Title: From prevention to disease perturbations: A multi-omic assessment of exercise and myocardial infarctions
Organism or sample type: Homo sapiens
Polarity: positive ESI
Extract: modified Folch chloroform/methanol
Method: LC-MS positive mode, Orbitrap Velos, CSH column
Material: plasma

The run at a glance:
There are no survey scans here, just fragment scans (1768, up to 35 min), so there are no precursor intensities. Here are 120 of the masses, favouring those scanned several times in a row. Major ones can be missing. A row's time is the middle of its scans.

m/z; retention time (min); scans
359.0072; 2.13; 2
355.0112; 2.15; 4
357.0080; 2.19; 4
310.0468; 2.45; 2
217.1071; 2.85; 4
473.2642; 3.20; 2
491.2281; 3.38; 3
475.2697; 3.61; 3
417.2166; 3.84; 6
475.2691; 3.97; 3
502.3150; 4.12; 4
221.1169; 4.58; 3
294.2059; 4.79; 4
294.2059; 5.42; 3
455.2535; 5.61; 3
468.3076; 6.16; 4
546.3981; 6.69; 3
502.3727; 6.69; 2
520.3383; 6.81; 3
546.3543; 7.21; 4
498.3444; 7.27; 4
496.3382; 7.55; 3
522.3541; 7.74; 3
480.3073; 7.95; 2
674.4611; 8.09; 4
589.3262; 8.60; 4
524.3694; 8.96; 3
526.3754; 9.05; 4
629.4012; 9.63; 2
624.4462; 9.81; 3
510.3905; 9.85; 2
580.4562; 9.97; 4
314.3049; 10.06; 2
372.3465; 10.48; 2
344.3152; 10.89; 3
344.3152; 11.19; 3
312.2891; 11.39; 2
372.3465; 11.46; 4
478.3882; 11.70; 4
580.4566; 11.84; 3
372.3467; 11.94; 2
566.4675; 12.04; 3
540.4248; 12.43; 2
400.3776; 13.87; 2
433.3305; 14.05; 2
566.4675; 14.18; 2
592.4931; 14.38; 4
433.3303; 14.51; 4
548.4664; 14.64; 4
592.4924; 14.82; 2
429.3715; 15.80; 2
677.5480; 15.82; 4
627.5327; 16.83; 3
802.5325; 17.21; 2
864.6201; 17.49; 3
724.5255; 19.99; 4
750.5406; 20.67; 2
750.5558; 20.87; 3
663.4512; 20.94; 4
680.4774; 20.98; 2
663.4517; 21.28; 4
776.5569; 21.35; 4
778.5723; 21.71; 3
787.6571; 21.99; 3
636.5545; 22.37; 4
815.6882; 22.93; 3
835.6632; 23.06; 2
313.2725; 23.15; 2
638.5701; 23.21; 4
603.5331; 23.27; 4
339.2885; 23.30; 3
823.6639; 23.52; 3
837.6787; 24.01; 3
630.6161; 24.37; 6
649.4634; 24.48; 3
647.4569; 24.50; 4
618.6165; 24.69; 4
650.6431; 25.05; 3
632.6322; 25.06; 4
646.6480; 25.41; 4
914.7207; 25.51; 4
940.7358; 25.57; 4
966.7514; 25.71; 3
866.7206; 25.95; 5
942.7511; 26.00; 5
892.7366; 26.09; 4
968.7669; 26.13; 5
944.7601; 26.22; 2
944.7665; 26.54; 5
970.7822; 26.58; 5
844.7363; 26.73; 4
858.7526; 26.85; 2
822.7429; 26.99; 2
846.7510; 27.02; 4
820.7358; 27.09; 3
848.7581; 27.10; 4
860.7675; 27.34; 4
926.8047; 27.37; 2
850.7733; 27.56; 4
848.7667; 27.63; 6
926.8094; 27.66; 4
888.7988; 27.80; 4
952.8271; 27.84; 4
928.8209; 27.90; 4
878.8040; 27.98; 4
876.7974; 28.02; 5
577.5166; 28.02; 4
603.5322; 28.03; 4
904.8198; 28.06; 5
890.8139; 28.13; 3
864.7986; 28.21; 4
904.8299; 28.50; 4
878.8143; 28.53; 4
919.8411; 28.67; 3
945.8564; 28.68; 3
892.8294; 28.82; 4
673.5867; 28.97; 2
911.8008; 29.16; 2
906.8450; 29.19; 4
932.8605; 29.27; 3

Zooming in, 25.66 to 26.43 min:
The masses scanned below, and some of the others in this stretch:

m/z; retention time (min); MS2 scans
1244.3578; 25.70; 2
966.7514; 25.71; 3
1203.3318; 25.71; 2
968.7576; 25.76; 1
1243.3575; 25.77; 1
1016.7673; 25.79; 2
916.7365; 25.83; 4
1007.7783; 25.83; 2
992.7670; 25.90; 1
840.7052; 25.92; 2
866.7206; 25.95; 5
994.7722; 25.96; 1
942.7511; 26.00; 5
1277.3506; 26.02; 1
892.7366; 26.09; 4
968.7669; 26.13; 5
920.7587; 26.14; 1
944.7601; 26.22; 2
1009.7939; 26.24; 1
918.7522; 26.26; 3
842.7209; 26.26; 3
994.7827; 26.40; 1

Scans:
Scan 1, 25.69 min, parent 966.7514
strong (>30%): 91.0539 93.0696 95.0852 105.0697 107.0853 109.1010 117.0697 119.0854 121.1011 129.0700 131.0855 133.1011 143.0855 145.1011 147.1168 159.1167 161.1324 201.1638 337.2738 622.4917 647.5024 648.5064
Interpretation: C63H100NO6+; most likely C63H96O6 as [M+NH4]+. No structure assigned.
Peak assignments:
647.5024 = C43H67O4+
337.2738 = C21H37O3+
201.1638 = C15H21+
161.1324 = C12H17+
159.1167 = C12H15+
147.1168 = C11H15+
145.1011 = C11H13+
143.0855 = C11H11+
133.1011 = C10H13+
131.0855 = C10H11+
129.0700 = C10H9+
121.1011 = C9H13+
119.0854 = C9H11+
117.0697 = C9H9+
109.1010 = C8H13+
107.0853 = C8H11+
105.0697 = C8H9+
95.0852 = C7H11+
93.0696 = C7H9+
91.0539 = C7H7+

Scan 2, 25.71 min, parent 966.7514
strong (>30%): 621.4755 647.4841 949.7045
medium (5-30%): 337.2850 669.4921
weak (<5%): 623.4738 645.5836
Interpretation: The ion is C63H100NO6+.
Peak assignments:
647.4841 = C46H63O2+
621.4755 = C40H63NO4+•

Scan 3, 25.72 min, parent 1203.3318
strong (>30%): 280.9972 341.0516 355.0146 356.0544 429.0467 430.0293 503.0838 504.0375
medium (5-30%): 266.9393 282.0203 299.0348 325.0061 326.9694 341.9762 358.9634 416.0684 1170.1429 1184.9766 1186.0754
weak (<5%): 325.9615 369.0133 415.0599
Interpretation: Reads as siloxane background ion. This scan alone may not settle the call.

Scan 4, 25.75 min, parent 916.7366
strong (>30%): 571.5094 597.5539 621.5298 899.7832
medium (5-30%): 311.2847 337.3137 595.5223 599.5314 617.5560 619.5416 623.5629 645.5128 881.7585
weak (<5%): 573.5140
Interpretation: Ion formula probably C59H98NO6+.

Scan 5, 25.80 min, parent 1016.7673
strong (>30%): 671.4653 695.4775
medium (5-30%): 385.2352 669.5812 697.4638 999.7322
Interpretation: C67H102NO6+; most likely C67H98O6 as [M+NH4]+. No structure assigned. This scan alone may not settle the call.
Peak assignments:
671.4653 = C44H63O5+
669.5812 = C44H77O4+

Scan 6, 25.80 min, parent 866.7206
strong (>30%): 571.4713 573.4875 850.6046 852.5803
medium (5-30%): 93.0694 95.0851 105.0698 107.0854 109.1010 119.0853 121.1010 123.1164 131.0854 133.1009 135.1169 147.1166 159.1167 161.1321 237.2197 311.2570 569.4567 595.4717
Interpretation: Lipid: TG 52:7 (C55H92O6, [M+NH4]+).
Peak assignments:
595.4717 = C39H63O4+
573.4875 = C37H65O4+
571.4713 = C37H63O4+
569.4567 = C37H61O4+
311.2570 = C19H35O3+
161.1321 = C12H17+
159.1167 = C12H15+
147.1166 = C11H15+
135.1169 = C10H15+
133.1009 = C10H13+
131.0854 = C10H11+
123.1164 = C9H15+
121.1010 = C9H13+
119.0853 = C9H11+
109.1010 = C8H13+
107.0854 = C8H11+
105.0698 = C8H9+
95.0851 = C7H11+
93.0694 = C7H9+

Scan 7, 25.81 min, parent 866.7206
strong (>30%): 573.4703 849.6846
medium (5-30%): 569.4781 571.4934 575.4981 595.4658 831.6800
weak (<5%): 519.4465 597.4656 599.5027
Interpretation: The ion is C55H96NO6+. This scan alone may not settle the call.

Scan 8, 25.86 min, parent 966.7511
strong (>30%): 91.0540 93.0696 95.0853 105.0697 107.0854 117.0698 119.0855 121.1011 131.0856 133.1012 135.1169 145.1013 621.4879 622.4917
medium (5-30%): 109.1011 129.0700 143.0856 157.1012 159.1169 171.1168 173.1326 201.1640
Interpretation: Level 3: TG 60:13 | C63H96O6 | [M+NH4]+.
Peak assignments:
621.4879 = C41H65O4+
201.1640 = C15H21+
173.1326 = C13H17+
171.1168 = C13H15+
159.1169 = C12H15+
157.1012 = C12H13+
145.1013 = C11H13+
143.0856 = C11H11+
135.1169 = C10H15+
133.1012 = C10H13+
131.0856 = C10H11+
129.0700 = C10H9+
121.1011 = C9H13+
119.0855 = C9H11+
117.0698 = C9H9+
109.1011 = C8H13+
107.0854 = C8H11+
105.0697 = C8H9+
95.0853 = C7H11+
93.0696 = C7H9+
91.0540 = C7H7+

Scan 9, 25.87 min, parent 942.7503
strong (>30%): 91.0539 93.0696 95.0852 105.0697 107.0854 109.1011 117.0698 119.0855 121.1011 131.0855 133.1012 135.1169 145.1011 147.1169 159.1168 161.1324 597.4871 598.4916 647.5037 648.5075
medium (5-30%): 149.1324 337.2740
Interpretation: Level 3: TG 58:11 | C61H96O6 | [M+NH4]+. Sum composition; the individual chains are not resolved.
Peak assignments:
647.5037 = C43H67O4+
597.4871 = C39H65O4+
337.2740 = C21H37O3+
161.1324 = C12H17+
159.1168 = C12H15+
149.1324 = C11H17+
147.1169 = C11H15+
145.1011 = C11H13+
135.1169 = C10H15+
133.1012 = C10H13+
131.0855 = C10H11+
121.1011 = C9H13+
119.0855 = C9H11+
117.0698 = C9H9+
109.1011 = C8H13+
107.0854 = C8H11+
105.0697 = C8H9+
95.0852 = C7H11+
93.0696 = C7H9+
91.0539 = C7H7+

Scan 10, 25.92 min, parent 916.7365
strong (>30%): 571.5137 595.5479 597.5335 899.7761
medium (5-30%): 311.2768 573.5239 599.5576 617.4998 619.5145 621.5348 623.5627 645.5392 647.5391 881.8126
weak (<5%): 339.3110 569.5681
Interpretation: Ion formula probably C59H98NO6+.

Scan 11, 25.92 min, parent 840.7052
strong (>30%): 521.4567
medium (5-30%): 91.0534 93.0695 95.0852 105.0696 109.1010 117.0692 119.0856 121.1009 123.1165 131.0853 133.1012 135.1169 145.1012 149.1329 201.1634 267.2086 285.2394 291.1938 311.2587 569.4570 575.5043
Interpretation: C53H94NO6+; most likely C53H90O6 as [M+NH4]+. No structure assigned.
Peak assignments:
575.5043 = C37H67O4+
569.4570 = C37H61O4+
521.4567 = C33H61O4+
311.2587 = C19H35O3+
201.1634 = C15H21+
149.1329 = C11H17+
145.1012 = C11H13+
135.1169 = C10H15+
133.1012 = C10H13+
131.0853 = C10H11+
123.1165 = C9H15+
121.1009 = C9H13+
119.0856 = C9H11+
117.0692 = C9H9+
109.1010 = C8H13+
105.0696 = C8H9+
95.0852 = C7H11+
93.0695 = C7H9+
91.0534 = C7H7+

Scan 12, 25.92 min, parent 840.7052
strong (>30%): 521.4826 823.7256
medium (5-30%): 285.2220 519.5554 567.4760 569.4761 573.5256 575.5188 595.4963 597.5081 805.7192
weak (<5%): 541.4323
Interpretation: Ion formula probably C53H94NO6+.

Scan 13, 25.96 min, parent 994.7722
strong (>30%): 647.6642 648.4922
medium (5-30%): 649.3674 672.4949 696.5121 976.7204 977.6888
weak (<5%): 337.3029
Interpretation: Ion formula probably C65H102NO6+. The selected precursor is its M+2 isotope peak.

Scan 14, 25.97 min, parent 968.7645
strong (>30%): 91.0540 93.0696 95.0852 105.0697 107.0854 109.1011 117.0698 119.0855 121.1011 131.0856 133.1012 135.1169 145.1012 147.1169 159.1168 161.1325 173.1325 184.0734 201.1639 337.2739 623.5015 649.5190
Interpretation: triacylglycerol; TG 60:12; C63H98O6; [M+NH4]+.
Peak assignments:
649.5190 = C43H69O4+
623.5015 = C41H67O4+
337.2739 = C21H37O3+
201.1639 = C15H21+
173.1325 = C13H17+
161.1325 = C12H17+
159.1168 = C12H15+
147.1169 = C11H15+
145.1012 = C11H13+
135.1169 = C10H15+
133.1012 = C10H13+
131.0856 = C10H11+
121.1011 = C9H13+
119.0855 = C9H11+
117.0698 = C9H9+
109.1011 = C8H13+
107.0854 = C8H11+
105.0697 = C8H9+
95.0852 = C7H11+
93.0696 = C7H9+
91.0540 = C7H7+

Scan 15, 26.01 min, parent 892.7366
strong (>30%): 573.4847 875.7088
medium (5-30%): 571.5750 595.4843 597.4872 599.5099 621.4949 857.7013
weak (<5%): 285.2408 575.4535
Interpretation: The ion is C57H98NO6+. Class: Glycerolipids.
Peak assignments:
875.7088 = C57H95O6+ loss of NH3
857.7013 = C57H93O5+ loss of H2O + NH3
621.4949 = C37H67NO6+•
597.4872 = C39H65O4+
573.4847 = C37H65O4+

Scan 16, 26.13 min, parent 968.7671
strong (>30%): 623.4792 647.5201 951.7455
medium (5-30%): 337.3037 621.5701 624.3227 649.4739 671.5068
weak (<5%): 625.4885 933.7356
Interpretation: C63H102NO6+; most likely C63H98O6 as [M+NH4]+. No structure assigned. Class: Glycerolipids.
Peak assignments:
951.7455 = C63H99O6+ loss of NH3
933.7356 = C63H97O5+ loss of H2O + NH3
647.5201 = C47H67O+
623.4792 = C44H63O2+

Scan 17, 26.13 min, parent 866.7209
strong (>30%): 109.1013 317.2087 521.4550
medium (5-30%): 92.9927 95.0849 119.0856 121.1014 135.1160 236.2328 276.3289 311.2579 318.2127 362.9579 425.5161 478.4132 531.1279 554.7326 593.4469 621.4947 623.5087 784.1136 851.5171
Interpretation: Ion formula probably C55H96NO6+.
Peak assignments:
623.5087 = C37H69NO6+•
621.4947 = C37H67NO6+•
521.4550 = C33H61O4+
311.2579 = C19H35O3+
135.1160 = C10H15+
121.1014 = C9H13+
119.0856 = C9H11+
109.1013 = C8H13+
95.0849 = C7H11+

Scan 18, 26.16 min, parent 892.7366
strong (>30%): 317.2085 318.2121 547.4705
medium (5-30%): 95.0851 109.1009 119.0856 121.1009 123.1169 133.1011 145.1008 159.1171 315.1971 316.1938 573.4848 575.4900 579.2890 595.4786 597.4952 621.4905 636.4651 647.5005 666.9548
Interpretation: [M+NH4]+ of TG 54:8, C57H94O6 (rule-based lipid annotation).
Peak assignments:
647.5005 = C43H67O4+
573.4848 = C37H65O4+
547.4705 = C35H63O4+
159.1171 = C12H15+
145.1008 = C11H13+
133.1011 = C10H13+
123.1169 = C9H15+
121.1009 = C9H13+
119.0856 = C9H11+
109.1009 = C8H13+
95.0851 = C7H11+

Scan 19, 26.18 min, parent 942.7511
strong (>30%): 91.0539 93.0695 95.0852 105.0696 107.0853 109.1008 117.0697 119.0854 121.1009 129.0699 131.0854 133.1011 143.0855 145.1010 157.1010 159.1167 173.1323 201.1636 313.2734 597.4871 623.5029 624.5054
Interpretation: C61H100NO6+; most likely C61H96O6 as [M+NH4]+. No structure assigned. Class: Glycerolipids.
Peak assignments:
623.5029 = C41H67O4+
597.4871 = C39H65O4+
313.2734 = C19H37O3+
201.1636 = C15H21+
173.1323 = C13H17+
159.1167 = C12H15+
157.1010 = C12H13+
145.1010 = C11H13+
143.0855 = C11H11+
133.1011 = C10H13+
131.0854 = C10H11+
129.0699 = C10H9+
121.1009 = C9H13+
119.0854 = C9H11+
117.0697 = C9H9+
109.1008 = C8H13+
107.0853 = C8H11+
105.0696 = C8H9+
95.0852 = C7H11+
93.0695 = C7H9+
91.0539 = C7H7+

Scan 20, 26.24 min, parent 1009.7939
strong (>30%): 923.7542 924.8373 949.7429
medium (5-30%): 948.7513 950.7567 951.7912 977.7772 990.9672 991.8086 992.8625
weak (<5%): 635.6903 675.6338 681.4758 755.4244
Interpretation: Ion formula probably C65H105N2O6+. This ion alone may not settle the call.

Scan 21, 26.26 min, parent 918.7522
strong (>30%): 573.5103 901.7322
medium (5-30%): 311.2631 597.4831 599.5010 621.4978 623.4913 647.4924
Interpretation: The ion is C59H100NO6+. Class: Glycerolipids.
Peak assignments:
647.4924 = C42H65NO4+•
621.4978 = C37H67NO6+•
599.5010 = C39H67O4+

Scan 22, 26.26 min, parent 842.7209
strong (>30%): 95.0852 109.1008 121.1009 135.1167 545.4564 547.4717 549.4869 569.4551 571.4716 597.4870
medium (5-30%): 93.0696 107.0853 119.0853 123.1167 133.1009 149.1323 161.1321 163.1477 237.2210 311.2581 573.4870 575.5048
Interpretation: Level 3: TG 50:5 | C53H92O6 | [M+NH4]+.
Peak assignments:
597.4870 = C39H65O4+
575.5048 = C37H67O4+
573.4870 = C37H65O4+
571.4716 = C37H63O4+
569.4551 = C37H61O4+
549.4869 = C35H65O4+
547.4717 = C35H63O4+
545.4564 = C35H61O4+
311.2581 = C19H35O3+
237.2210 = C16H29O+
163.1477 = C12H19+
161.1321 = C12H17+
149.1323 = C11H17+
135.1167 = C10H15+
133.1009 = C10H13+
123.1167 = C9H15+
121.1009 = C9H13+
119.0853 = C9H11+
109.1008 = C8H13+
107.0853 = C8H11+
95.0852 = C7H11+
93.0696 = C7H9+

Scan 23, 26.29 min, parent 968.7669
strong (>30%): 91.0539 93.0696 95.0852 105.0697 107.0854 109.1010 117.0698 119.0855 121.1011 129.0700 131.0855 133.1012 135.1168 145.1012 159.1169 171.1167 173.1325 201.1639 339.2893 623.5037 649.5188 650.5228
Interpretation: [M+NH4]+ of TG 60:12, C63H98O6 (rule-based lipid annotation).
Peak assignments:
649.5188 = C43H69O4+
623.5037 = C41H67O4+
339.2893 = C21H39O3+
201.1639 = C15H21+
173.1325 = C13H17+
171.1167 = C13H15+
159.1169 = C12H15+
145.1012 = C11H13+
135.1168 = C10H15+
133.1012 = C10H13+
131.0855 = C10H11+
129.0700 = C10H9+
121.1011 = C9H13+
119.0855 = C9H11+
117.0698 = C9H9+
109.1010 = C8H13+
107.0854 = C8H11+
105.0697 = C8H9+
95.0852 = C7H11+
93.0696 = C7H9+
91.0539 = C7H7+

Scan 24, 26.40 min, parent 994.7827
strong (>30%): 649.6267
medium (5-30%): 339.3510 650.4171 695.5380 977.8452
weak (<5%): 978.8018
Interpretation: Ion formula probably C65H104NO6+.
Peak assignments:
695.5380 = C48H71O3+
649.6267 = C46H81O+

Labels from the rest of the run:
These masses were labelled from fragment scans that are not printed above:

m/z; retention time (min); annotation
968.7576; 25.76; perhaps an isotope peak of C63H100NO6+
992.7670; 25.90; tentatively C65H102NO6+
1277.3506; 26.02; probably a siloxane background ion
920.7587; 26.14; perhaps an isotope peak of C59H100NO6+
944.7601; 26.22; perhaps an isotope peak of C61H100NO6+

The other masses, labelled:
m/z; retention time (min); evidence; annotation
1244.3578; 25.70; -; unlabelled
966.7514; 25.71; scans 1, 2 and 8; TG 60:13, C63H96O6 [M+NH4]+
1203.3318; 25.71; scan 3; probably a siloxane background ion
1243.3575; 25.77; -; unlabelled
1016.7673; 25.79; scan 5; probably C67H98O6 [M+NH4]+
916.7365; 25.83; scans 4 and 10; tentatively C59H98NO6+
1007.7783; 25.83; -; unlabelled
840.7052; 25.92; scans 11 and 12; probably C53H90O6 [M+NH4]+
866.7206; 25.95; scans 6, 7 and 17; TG 52:7, C55H92O6 [M+NH4]+
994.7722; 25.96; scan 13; perhaps an isotope peak of C65H102NO6+
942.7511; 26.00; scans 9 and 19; TG 58:11, C61H96O6 [M+NH4]+
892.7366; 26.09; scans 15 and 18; TG 54:8, C57H94O6 [M+NH4]+
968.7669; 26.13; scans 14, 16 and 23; TG 60:12, C63H98O6 [M+NH4]+
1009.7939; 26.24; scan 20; tentatively C65H105N2O6+
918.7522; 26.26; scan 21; C59H100NO6+
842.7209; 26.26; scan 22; TG 50:5, C53H92O6 [M+NH4]+
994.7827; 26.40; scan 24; tentatively C65H104NO6+